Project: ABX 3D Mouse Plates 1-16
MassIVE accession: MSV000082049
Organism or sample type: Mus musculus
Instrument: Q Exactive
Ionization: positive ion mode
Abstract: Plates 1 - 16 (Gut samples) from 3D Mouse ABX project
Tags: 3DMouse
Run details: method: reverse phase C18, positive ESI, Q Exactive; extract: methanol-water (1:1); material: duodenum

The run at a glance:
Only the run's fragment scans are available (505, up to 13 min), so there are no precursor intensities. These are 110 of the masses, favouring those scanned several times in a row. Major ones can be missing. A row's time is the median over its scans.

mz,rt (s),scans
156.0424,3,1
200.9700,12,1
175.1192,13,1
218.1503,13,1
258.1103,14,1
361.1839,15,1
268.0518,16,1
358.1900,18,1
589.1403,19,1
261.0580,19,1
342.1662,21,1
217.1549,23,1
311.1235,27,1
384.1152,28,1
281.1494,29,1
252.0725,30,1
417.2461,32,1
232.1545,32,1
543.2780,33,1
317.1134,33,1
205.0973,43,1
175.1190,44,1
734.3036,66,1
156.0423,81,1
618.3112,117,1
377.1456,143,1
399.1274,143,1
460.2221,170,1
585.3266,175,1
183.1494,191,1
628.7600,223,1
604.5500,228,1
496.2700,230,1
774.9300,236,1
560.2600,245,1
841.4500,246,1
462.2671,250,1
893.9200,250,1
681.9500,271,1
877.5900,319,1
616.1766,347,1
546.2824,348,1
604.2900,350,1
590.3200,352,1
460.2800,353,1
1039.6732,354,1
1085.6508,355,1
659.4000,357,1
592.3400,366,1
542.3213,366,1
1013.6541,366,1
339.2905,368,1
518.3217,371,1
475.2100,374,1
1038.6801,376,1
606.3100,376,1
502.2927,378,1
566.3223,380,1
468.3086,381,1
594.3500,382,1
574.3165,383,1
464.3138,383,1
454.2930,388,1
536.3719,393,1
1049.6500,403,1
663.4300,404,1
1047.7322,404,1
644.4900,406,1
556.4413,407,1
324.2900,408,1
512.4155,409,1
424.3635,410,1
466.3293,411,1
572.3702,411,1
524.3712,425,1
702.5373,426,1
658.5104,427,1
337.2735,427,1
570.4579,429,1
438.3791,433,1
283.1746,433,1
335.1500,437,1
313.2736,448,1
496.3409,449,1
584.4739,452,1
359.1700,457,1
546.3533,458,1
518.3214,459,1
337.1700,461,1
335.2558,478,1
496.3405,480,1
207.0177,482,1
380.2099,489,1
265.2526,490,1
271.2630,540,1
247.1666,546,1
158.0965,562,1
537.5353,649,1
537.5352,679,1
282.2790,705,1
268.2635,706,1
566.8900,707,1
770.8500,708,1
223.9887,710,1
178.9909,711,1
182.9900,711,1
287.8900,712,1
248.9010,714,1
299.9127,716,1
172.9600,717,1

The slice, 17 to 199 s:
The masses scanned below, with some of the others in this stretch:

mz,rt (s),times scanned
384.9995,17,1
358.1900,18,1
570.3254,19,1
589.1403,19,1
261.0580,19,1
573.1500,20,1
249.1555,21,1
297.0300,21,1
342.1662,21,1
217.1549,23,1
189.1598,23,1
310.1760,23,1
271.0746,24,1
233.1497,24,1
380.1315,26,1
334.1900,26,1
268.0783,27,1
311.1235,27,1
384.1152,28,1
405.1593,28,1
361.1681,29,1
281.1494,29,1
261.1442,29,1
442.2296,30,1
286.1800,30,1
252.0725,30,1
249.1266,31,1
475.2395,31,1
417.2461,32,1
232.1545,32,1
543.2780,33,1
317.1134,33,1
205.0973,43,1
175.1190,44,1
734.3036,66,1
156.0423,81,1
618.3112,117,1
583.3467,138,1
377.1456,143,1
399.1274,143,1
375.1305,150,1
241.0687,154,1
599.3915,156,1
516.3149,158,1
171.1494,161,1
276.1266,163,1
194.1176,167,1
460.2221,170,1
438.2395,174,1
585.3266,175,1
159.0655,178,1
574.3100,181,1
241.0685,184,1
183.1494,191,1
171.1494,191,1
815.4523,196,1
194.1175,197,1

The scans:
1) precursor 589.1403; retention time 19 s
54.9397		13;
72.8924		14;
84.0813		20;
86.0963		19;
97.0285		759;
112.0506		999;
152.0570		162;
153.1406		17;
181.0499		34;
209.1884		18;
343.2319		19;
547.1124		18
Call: [M+H]+ of C19H25N8O12P; a weak lead is Nc1ccn(C2OC(COP(=O)(O)OC3C(CO)OC(n4cnc5c(=O)[nH]c(N)nc54)C3O)C(O)C2O)c(=O)n1 or something close to it. Likely class: Pyrimidine nucleotides.
Ranked candidates for C19H25N8O12P [M+H]+:
  Nc1ccn(C2OC(COP(=O)(O)OC3C(CO)OC(n4cnc5c(=O)[nH]c(N)nc54)C3O)C(O)C2O)c(=O)n1 0.16
  Nc1ccn(C2OC(CO)C(OP(=O)(O)OCC3OC(n4cnc5c(=O)[nH]c(N)nc54)C(O)C3O)C2O)c(=O)n1 0.06
  N=c1ccn(C2OC(CO)C(O)C2OP(=O)(O)OCC2OC(n3cnc4c(O)nc(=N)[nH]c43)C(O)C2O)c(O)n1 0.03
  not listed 0.75
Peaks:
  97.0285 = C5H5O2+
  112.0506 = C4H6N3O+
  152.0570 = C5H6N5O+

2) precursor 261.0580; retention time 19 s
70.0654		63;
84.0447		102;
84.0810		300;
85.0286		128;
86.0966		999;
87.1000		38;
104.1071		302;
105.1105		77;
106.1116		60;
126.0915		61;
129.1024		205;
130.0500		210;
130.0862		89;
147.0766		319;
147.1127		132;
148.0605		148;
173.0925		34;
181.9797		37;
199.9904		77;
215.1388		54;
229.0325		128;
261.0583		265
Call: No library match. Formula: undetermined. Neutral losses: CH4O to 229.0325. Fragments with one fitting formula: 130.0500 C5H8NO3+, 85.0286 C4H5O2+, 84.0447 C4H6NO+, 70.0654 C4H8N+.

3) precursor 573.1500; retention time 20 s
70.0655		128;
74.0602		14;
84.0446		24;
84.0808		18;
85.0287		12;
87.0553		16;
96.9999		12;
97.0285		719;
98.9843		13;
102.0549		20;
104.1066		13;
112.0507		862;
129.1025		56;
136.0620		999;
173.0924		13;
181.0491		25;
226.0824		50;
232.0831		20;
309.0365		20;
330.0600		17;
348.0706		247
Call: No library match. Formula: undetermined. Fragments with one fitting formula: 136.0620 C5H6N5+, 129.1025 C6H13N2O+, 112.0507 C4H6N3O+, 97.0285 C5H5O2+, 70.0655 C4H8N+.

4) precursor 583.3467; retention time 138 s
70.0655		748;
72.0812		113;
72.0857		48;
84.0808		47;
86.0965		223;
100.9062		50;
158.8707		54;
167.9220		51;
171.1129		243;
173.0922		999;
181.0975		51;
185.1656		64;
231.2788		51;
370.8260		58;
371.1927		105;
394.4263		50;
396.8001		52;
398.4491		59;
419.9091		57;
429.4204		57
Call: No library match. Formula: undetermined. Fragments with one fitting formula: 173.0922 C7H13N2O3+, 171.1129 C8H15N2O2+, 86.0965 C5H12N+, 72.0812 C4H10N+, 70.0655 C4H8N+.

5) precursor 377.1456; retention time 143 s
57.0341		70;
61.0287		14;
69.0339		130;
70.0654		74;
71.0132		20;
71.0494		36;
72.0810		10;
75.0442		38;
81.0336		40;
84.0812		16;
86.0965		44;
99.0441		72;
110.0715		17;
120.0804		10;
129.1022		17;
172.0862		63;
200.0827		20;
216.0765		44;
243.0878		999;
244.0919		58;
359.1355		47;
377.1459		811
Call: Putatively Riboflavin (C17H20N4O6, [M+H]+): Cc1cc2nc3c(O)nc(=O)nc-3n(CC(O)C(O)C(O)CO)c2cc1C. Compound class: Organoheterocyclic compounds > Pteridines and derivatives.
Peaks:
  57.0341 = C3H5O+
  61.0287 = C2H5O2+
  69.0339 = C4H5O+
  71.0132 = C3H3O2+
  71.0494 = C4H7O+
  75.0442 = C3H7O2+
  81.0336 = C5H5O+
  99.0441 = C5H7O2+
  172.0862 = C10H10N3+
  200.0827 = C11H10N3O+
  216.0765 = C11H10N3O2+
  243.0878 = C12H11N4O2+ from *n1c2nc(=O)nc(O)c-2nc2cc(C)c(C)cc21
  359.1355 = C17H19N4O5+ (H2O lost)
  377.1459 = C17H21N4O6+ precursor

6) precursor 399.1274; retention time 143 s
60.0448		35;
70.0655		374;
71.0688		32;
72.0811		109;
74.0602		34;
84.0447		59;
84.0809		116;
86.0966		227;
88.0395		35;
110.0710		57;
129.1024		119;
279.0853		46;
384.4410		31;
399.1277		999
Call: Comes out with scan 5, and together they fit one molecule, C17H20N4O6, as [M+H]+ there and [M+Na]+ here. [M+Na]+ of C17H20N4O6, probably Riboflavin, Cc1cc2nc3c(=O)[nH]c(=O)nc-3n(CC(O)C(O)C(O)CO)c2cc1C. Likely class: Pteridines and derivatives.
Ranked candidates for C17H20N4O6 [M+Na]+:
  Riboflavin, Cc1cc2nc3c(=O)[nH]c(=O)nc-3n(CC(O)C(O)C(O)CO)c2cc1C 0.82
  not listed 0.18
Peaks:
  60.0448 = C2H6NO+
  70.0655 = C4H8N+
  72.0811 = C4H10N+
  74.0602 = C3H8NO+
  84.0447 = C4H6NO+
  84.0809 = C5H10N+
  86.0966 = C5H12N+
  88.0395 = C3H6NO2+
  110.0710 = C5H8N3+
  129.1024 = C6H13N2O+
  399.1277 = C17H20N4NaO6+ precursor

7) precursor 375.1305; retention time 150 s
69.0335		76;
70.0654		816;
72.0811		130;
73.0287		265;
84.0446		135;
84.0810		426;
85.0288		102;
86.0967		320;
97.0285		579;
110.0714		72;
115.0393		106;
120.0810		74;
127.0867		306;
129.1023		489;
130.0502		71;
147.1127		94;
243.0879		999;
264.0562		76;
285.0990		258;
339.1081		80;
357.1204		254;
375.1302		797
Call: Best ion formula, uncertain: C17H19N4O6+. Likely class: Pteridines and derivatives.
Ranked candidates for C17H18N4O6 [M+H]+:
  Vitamin B2 aldehyde, Cc1cc2nc3c(=O)[nH]c(=O)nc-3n(CC(O)C(O)C(O)C=O)c2cc1C 0.27
  Cc1cc2nc3c(=O)[nH]c(=O)nc-3n(CC3OC(O)C(O)C3O)c2cc1C 0.09
  not listed 0.64
Peaks:
  69.0335 = C4H5O+
  70.0654 = C4H8N+
  72.0811 = C4H10N+
  73.0287 = C3H5O2+
  84.0446 = C4H6NO+
  84.0810 = C5H10N+
  85.0288 = C4H5O2+
  86.0967 = C5H12N+
  97.0285 = C5H5O2+
  110.0714 = C5H8N3+
  115.0393 = C5H7O3+
  120.0810 = C8H10N+
  127.0867 = C6H11N2O+
  129.1023 = C6H13N2O+
  130.0502 = C5H8NO3+
  243.0879 = C12H11N4O2+
  285.0990 = C14H13N4O3+ (C3H6O3 lost)
  339.1081 = C17H15N4O4+ (2 H2O lost)
  357.1204 = C17H17N4O5+ (H2O lost)
  375.1302 = C17H19N4O6+ precursor

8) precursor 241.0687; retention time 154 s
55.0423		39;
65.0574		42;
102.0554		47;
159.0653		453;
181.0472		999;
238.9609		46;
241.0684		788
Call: [M+Na]+ of C9H14O6; best candidate, uncertain: triacetin, CC(=O)OCC(COC(C)=O)OC(C)=O.
Ranked candidates for C9H14O6 [M+Na]+:
  triacetin, CC(=O)OCC(COC(C)=O)OC(C)=O 0.62
  dimethyl 3-acetyloxypentanedioate, COC(=O)CC(CC(=O)OC)OC(C)=O 0.04
  not listed 0.34
Peaks:
  159.0653 = C7H11O4+ (C2H3NaO2 lost)
  181.0472 = C7H10NaO4+ (C2H4O2 lost)
  241.0684 = C9H14NaO6+ precursor

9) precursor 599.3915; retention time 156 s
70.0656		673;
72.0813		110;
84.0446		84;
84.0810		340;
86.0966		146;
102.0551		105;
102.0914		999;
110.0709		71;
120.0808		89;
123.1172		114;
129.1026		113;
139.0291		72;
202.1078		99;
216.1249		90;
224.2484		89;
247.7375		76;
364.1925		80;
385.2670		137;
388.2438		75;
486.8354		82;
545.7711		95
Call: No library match. Formula: undetermined. Fragments with one fitting formula: 129.1026 C6H13N2O+, 123.1172 C9H15+, 120.0808 C8H10N+, 110.0709 C5H8N3+, 102.0914 C5H12NO+, 102.0551 C4H8NO2+, 86.0966 C5H12N+, 84.0810 C5H10N+, 84.0446 C4H6NO+, 72.0813 C4H10N+, 70.0656 C4H8N+.

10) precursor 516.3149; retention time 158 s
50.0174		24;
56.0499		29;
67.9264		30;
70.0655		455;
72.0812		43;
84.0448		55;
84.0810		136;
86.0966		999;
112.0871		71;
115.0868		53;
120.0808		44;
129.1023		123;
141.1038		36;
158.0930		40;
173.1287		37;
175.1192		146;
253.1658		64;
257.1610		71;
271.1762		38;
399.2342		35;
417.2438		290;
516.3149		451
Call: Likely formula C22H41N7O7 ([M+H]+, ion C22H42N7O7+). This scan alone may not settle the call.
Peaks:
  70.0655 = C4H8N+
  72.0812 = C4H10N+
  84.0448 = C4H6NO+
  84.0810 = C5H10N+
  86.0966 = C5H12N+
  112.0871 = C5H10N3+
  115.0868 = C5H11N2O+
  120.0808 = C8H10N+
  129.1023 = C6H13N2O+
  175.1192 = C6H15N4O2+
  257.1610 = C11H21N4O3+
  516.3149 = C22H42N7O7+ precursor

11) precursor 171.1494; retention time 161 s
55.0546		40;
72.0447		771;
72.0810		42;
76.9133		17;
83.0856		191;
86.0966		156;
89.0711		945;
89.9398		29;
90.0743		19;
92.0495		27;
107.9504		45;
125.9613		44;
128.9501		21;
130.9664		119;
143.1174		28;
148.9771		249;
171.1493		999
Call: Likely formula C9H18N2O ([M+H]+, ion C9H19N2O+).
Ranked candidates for C9H18N2O [M+H]+:
  3-Cyclohexyl-1,1-dimethylurea, CN(C)C(=O)NC1CCCCC1 0.27
  not listed 0.73
Peaks:
  55.0546 = C4H7+
  72.0447 = C3H6NO+ (C6H13N lost)
  72.0810 = C4H10N+ (C5H9NO lost)
  83.0856 = C6H11+ (C3H8N2O lost)
  86.0966 = C5H12N+ (C4H7NO lost)
  89.0711 = C3H9N2O+ (C6H10 lost)
  171.1493 = C9H19N2O+ precursor

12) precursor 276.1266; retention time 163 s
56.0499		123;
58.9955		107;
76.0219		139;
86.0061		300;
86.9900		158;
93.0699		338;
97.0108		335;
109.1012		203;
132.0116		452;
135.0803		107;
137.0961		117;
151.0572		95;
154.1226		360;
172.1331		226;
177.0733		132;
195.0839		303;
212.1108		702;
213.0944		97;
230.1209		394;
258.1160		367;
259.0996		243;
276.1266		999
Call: [M+H]+ of C12H21NO4S; best candidate, uncertain: 2-(7-carboxyheptyl)-1,3-thiazolidine-4-carboxylic acid, O=C(O)CCCCCCCC1NC(C(=O)O)CS1.
Ranked candidates for C12H21NO4S [M+H]+:
  2-(7-carboxyheptyl)-1,3-thiazolidine-4-carboxylic acid, O=C(O)CCCCCCCC1NC(C(=O)O)CS1 0.68
  not listed 0.32
Peaks:
  56.0499 = C3H6N+
  58.9955 = C2H3S+
  76.0219 = C2H6NS+
  86.0061 = C3H4NS+
  86.9900 = C3H3OS+
  93.0699 = C7H9+
  97.0108 = C5H5S+
  109.1012 = C8H13+
  132.0116 = C4H6NO2S+
  135.0803 = C9H11O+
  137.0961 = C9H13O+
  151.0572 = C9H11S+
  154.1226 = C9H16NO+
  172.1331 = C9H18NO2+
  177.0733 = C11H13S+
  195.0839 = C11H15OS+
  212.1108 = C11H18NOS+ (CH2O2 + H2O lost)
  213.0944 = C11H17O2S+ (CH5NO2 lost)
  230.1209 = C11H20NO2S+ (CH2O2 lost)
  258.1160 = C12H20NO3S+ (H2O lost)
  259.0996 = C12H19O4S+ (NH3 lost)
  276.1266 = C12H22NO4S+ precursor

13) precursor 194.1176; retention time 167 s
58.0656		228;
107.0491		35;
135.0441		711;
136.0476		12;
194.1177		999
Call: [M]+ of C11H16NO2; best candidate, uncertain: (4-carboxyphenyl)methyl-trimethylazanium, C[N+](C)(C)Cc1ccc(C(=O)O)cc1.
Ranked candidates for C11H16NO2 [M]+:
  (4-carboxyphenyl)methyl-trimethylazanium, C[N+](C)(C)Cc1ccc(C(=O)O)cc1 0.58
  (3-carboxyphenyl)methyl-trimethylazanium, C[N+](C)(C)Cc1cccc(C(=O)O)c1 0.06
  not listed 0.36
Peaks:
  58.0656 = C3H8N+
  107.0491 = C7H7O+ (C4H9NO lost)
  135.0441 = C8H7O2+ (C3H9N lost)
  194.1177 = C11H16NO2+ precursor

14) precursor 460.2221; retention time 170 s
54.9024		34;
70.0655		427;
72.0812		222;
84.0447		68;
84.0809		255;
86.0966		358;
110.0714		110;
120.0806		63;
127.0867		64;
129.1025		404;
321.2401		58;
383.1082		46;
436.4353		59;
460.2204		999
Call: Likely formula C25H31N3O4 ([M+Na]+, ion C25H31N3NaO4+).
Ranked candidates for C25H31N3O4 [M+Na]+:
  Dicoumaroyl Spermidine, O=C(C=Cc1ccc(O)cc1)NCCCCNCCCNC(=O)C=Cc1ccc(O)cc1 0.14
  O=C1CC(c2ccc(O)cc2)NCCCN(C(=O)C=Cc2ccc(O)cc2)CCCCN1 0.13
  Lunarine, O=C1CCC23C=CC(=O)NCCCCNCCCNC(=O)C=Cc4ccc(c2c4)OC3C1 0.08
  not listed 0.65
Peaks:
  70.0655 = C4H8N+
  72.0812 = C4H10N+
  84.0447 = C4H6NO+
  84.0809 = C5H10N+
  86.0966 = C5H12N+
  110.0714 = C5H8N3+
  120.0806 = C8H10N+
  127.0867 = C6H11N2O+
  129.1025 = C6H13N2O+
  460.2204 = C25H31N3NaO4+ precursor

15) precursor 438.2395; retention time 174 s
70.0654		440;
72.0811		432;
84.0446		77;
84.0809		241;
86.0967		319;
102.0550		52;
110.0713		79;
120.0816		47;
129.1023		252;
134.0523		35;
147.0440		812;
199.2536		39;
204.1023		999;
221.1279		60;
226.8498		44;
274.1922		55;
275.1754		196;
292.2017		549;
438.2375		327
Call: Elutes with scan 14, and the two masses fit one molecule, C25H31N3O4, as [M+Na]+ there and [M+H]+ here. [M+H]+ of C25H31N3O4; best candidate, uncertain: Dicoumaroyl Spermidine, O=C(C=Cc1ccc(O)cc1)NCCCCNCCCNC(=O)C=Cc1ccc(O)cc1.
Ranked candidates for C25H31N3O4 [M+H]+:
  Dicoumaroyl Spermidine, O=C(C=Cc1ccc(O)cc1)NCCCCNCCCNC(=O)C=Cc1ccc(O)cc1 0.50
  O=C1CC(c2ccc(O)cc2)NCCCN(C(=O)C=Cc2ccc(O)cc2)CCCCN1 0.09
  O=C1CC(c2ccc(O)cc2)NCCCCN(C(=O)C=Cc2ccc(O)cc2)CCCN1 (in silico) 0.03
  not listed 0.38
Peaks:
  70.0654 = C4H8N+
  72.0811 = C4H10N+
  84.0446 = C4H6NO+
  84.0809 = C5H10N+
  86.0967 = C5H12N+
  102.0550 = C4H8NO2+
  110.0713 = C5H8N3+
  120.0816 = C8H10N+
  129.1023 = C6H13N2O+
  147.0440 = C9H7O2+
  204.1023 = C12H14NO2+
  221.1279 = C12H17N2O2+
  274.1922 = C16H24N3O+
  275.1754 = C16H23N2O2+
  292.2017 = C16H26N3O2+
  438.2375 = C25H32N3O4+ precursor

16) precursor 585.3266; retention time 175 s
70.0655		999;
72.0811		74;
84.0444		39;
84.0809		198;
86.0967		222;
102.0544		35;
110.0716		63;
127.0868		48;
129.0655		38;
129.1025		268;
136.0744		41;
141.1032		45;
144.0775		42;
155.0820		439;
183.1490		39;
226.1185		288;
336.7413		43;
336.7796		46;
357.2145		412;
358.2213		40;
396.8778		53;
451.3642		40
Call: Likely formula C26H44N6O9 ([M+H]+, ion C26H45N6O9+). This scan alone may not settle the call.
Peaks:
  70.0655 = C4H8N+
  72.0811 = C4H10N+
  84.0809 = C5H10N+
  86.0967 = C5H12N+
  110.0716 = C5H8N3+
  127.0868 = C6H11N2O+
  129.1025 = C6H13N2O+
  141.1032 = C7H13N2O+
  144.0775 = C5H10N3O2+
  155.0820 = C7H11N2O2+
  226.1185 = C10H16N3O3+
  357.2145 = C16H29N4O5+

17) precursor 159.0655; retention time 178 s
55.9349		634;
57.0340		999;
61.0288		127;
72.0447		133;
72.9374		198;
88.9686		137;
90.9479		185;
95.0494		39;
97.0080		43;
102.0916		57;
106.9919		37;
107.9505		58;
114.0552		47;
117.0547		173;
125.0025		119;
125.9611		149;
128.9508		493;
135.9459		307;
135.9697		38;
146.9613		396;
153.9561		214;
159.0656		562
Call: Best ion formula, uncertain: C7H11O4+.

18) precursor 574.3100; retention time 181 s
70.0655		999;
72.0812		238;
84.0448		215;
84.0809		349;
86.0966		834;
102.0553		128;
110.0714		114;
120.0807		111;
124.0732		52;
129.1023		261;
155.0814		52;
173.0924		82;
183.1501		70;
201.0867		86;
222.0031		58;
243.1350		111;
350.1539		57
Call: Likely formula C25H43N5O10 ([M+H]+, ion C25H44N5O10+). This scan alone may not settle the call.
Peaks:
  70.0655 = C4H8N+
  72.0812 = C4H10N+
  84.0448 = C4H6NO+
  84.0809 = C5H10N+
  86.0966 = C5H12N+
  102.0553 = C4H8NO2+
  110.0714 = C5H8N3+
  120.0807 = C8H10N+
  129.1023 = C6H13N2O+
  155.0814 = C7H11N2O2+
  173.0924 = C7H13N2O3+
  183.1501 = C10H19N2O+
  201.0867 = C8H13N2O4+
  243.1350 = C11H19N2O4+

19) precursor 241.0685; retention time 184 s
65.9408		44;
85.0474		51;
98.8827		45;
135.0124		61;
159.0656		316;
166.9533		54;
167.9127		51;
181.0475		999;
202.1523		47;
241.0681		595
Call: [M+Na]+ of C9H14O6; best candidate, uncertain: triacetin, CC(=O)OCC(COC(C)=O)OC(C)=O.
Ranked candidates for C9H14O6 [M+Na]+:
  triacetin, CC(=O)OCC(COC(C)=O)OC(C)=O 0.62
  dimethyl 3-acetyloxypentanedioate, COC(=O)CC(CC(=O)OC)OC(C)=O 0.04
  not listed 0.34
Peaks:
  159.0656 = C7H11O4+ (C2H3NaO2 lost)
  181.0475 = C7H10NaO4+ (C2H4O2 lost)
  241.0681 = C9H14NaO6+ precursor

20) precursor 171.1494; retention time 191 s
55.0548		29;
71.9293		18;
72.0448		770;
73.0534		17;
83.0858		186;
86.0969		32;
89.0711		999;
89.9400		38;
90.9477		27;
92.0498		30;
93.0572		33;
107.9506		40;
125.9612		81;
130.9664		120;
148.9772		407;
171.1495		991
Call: [M+H]+ of C9H18N2O; best candidate, uncertain: 3-Cyclohexyl-1,1-dimethylurea, CN(C)C(=O)NC1CCCCC1.
Ranked candidates for C9H18N2O [M+H]+:
  3-Cyclohexyl-1,1-dimethylurea, CN(C)C(=O)NC1CCCCC1 0.57
  not listed 0.43
Peaks:
  72.0448 = C3H6NO+ (C6H13N lost)
  83.0858 = C6H11+ (C3H8N2O lost)
  89.0711 = C3H9N2O+ (C6H10 lost)
  171.1495 = C9H19N2O+ precursor

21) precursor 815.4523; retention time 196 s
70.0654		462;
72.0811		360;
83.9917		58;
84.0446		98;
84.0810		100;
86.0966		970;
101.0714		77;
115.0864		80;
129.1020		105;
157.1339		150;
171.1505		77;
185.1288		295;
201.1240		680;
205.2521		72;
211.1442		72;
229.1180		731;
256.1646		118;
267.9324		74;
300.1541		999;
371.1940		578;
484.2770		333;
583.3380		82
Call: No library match. Formula: undetermined. Fragments with one fitting formula: 157.1339 C8H17N2O+, 115.0864 C5H11N2O+, 101.0714 C4H9N2O+, 86.0966 C5H12N+, 84.0810 C5H10N+, 84.0446 C4H6NO+, 72.0811 C4H10N+, 70.0654 C4H8N+.

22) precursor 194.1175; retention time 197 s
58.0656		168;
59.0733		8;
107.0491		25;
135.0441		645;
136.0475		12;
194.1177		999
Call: [M]+ of C11H16NO2; best candidate, uncertain: (4-carboxyphenyl)methyl-trimethylazanium, C[N+](C)(C)Cc1ccc(C(=O)O)cc1.
Ranked candidates for C11H16NO2 [M]+:
  (4-carboxyphenyl)methyl-trimethylazanium, C[N+](C)(C)Cc1ccc(C(=O)O)cc1 0.58
  (3-carboxyphenyl)methyl-trimethylazanium, C[N+](C)(C)Cc1cccc(C(=O)O)c1 0.06
  not listed 0.36
Peaks:
  58.0656 = C3H8N+
  135.0441 = C8H7O2+ (C3H9N lost)
  194.1177 = C11H16NO2+ precursor

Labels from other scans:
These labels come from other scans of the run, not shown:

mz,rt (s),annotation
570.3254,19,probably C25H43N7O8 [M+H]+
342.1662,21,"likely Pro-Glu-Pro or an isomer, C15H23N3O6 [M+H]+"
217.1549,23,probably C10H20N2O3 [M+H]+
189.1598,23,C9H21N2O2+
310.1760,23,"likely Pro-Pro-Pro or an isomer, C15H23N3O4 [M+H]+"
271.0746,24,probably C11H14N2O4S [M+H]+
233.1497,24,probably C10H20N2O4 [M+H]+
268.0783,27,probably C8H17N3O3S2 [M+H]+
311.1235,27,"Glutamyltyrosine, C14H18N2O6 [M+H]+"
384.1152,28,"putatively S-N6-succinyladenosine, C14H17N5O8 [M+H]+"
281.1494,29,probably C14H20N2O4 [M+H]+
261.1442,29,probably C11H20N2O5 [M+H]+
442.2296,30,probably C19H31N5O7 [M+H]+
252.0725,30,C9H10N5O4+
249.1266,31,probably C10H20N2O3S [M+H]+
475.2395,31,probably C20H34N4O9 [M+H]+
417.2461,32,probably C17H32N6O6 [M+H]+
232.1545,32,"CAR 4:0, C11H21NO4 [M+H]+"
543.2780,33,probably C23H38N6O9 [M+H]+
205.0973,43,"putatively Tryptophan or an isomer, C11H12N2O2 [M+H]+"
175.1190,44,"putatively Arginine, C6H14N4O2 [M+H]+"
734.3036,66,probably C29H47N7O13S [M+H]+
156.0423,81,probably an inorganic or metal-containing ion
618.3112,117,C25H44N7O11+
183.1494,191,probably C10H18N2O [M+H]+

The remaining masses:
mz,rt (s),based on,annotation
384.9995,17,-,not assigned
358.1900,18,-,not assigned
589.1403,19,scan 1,"tentatively Nc1ccn(C2OC(COP(=O)(O)OC3C(CO)OC(n4cnc5c(=O)[nH]c(N)nc54)C3O)C(O)C2O)c(=O)n1 or an isomer, C19H25N8O12P [M+H]+"
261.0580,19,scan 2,not assigned
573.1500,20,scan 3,not assigned
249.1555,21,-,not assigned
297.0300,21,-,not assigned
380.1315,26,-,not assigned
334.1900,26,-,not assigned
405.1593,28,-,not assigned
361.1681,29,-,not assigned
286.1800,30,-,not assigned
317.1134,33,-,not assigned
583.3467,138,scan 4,not assigned
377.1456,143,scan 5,"putatively Riboflavin, C17H20N4O6 [M+H]+"
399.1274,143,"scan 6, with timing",probably [M+Na]+ of the molecule that gives 377.1456 (putatively Riboflavin)
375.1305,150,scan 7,tentatively C17H19N4O6+
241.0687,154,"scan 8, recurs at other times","tentatively triacetin, C9H14O6 [M+Na]+ (perhaps background, or a peak's tail)"
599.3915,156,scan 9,not assigned
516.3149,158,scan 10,probably C22H41N7O7 [M+H]+
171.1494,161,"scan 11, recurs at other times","probably C9H18N2O [M+H]+ (perhaps background, or a peak's tail)"
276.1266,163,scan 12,"tentatively 2-(7-carboxyheptyl)-1,3-thiazolidine-4-carboxylic acid, C12H21NO4S [M+H]+"
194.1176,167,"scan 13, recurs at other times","tentatively (4-carboxyphenyl)methyl-trimethylazanium, C11H16NO2 [M]+, usually a lab contaminant (perhaps background, or a peak's tail)"
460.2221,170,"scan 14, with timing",probably [M+Na]+ of the molecule that gives 438.2395 (tentatively Dicoumaroyl Spermidine)
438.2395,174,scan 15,"tentatively Dicoumaroyl Spermidine, C25H31N3O4 [M+H]+"
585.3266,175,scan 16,probably C26H44N6O9 [M+H]+
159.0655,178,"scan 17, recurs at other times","tentatively C7H11O4+ (perhaps background, or a peak's tail)"
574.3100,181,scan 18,probably C25H43N5O10 [M+H]+
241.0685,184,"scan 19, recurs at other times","tentatively triacetin, C9H14O6 [M+Na]+ (perhaps background, or a peak's tail)"
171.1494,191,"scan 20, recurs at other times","tentatively 3-Cyclohexyl-1,1-dimethylurea, C9H18N2O [M+H]+ (perhaps background, or a peak's tail)"
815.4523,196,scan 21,not assigned
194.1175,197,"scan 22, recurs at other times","tentatively (4-carboxyphenyl)methyl-trimethylazanium, C11H16NO2 [M]+, usually a lab contaminant (perhaps background, or a peak's tail)"

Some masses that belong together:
- At 143 s, 2 masses probably come from one molecule, putatively Riboflavin (C17H20N4O6): 377.1456 [M+H]+ and 399.1274 [M+Na]+.
- At 174 s, 2 masses probably come from one molecule, tentatively Dicoumaroyl Spermidine (C25H31N3O4): 438.2395 [M+H]+ and 460.2221 [M+Na]+.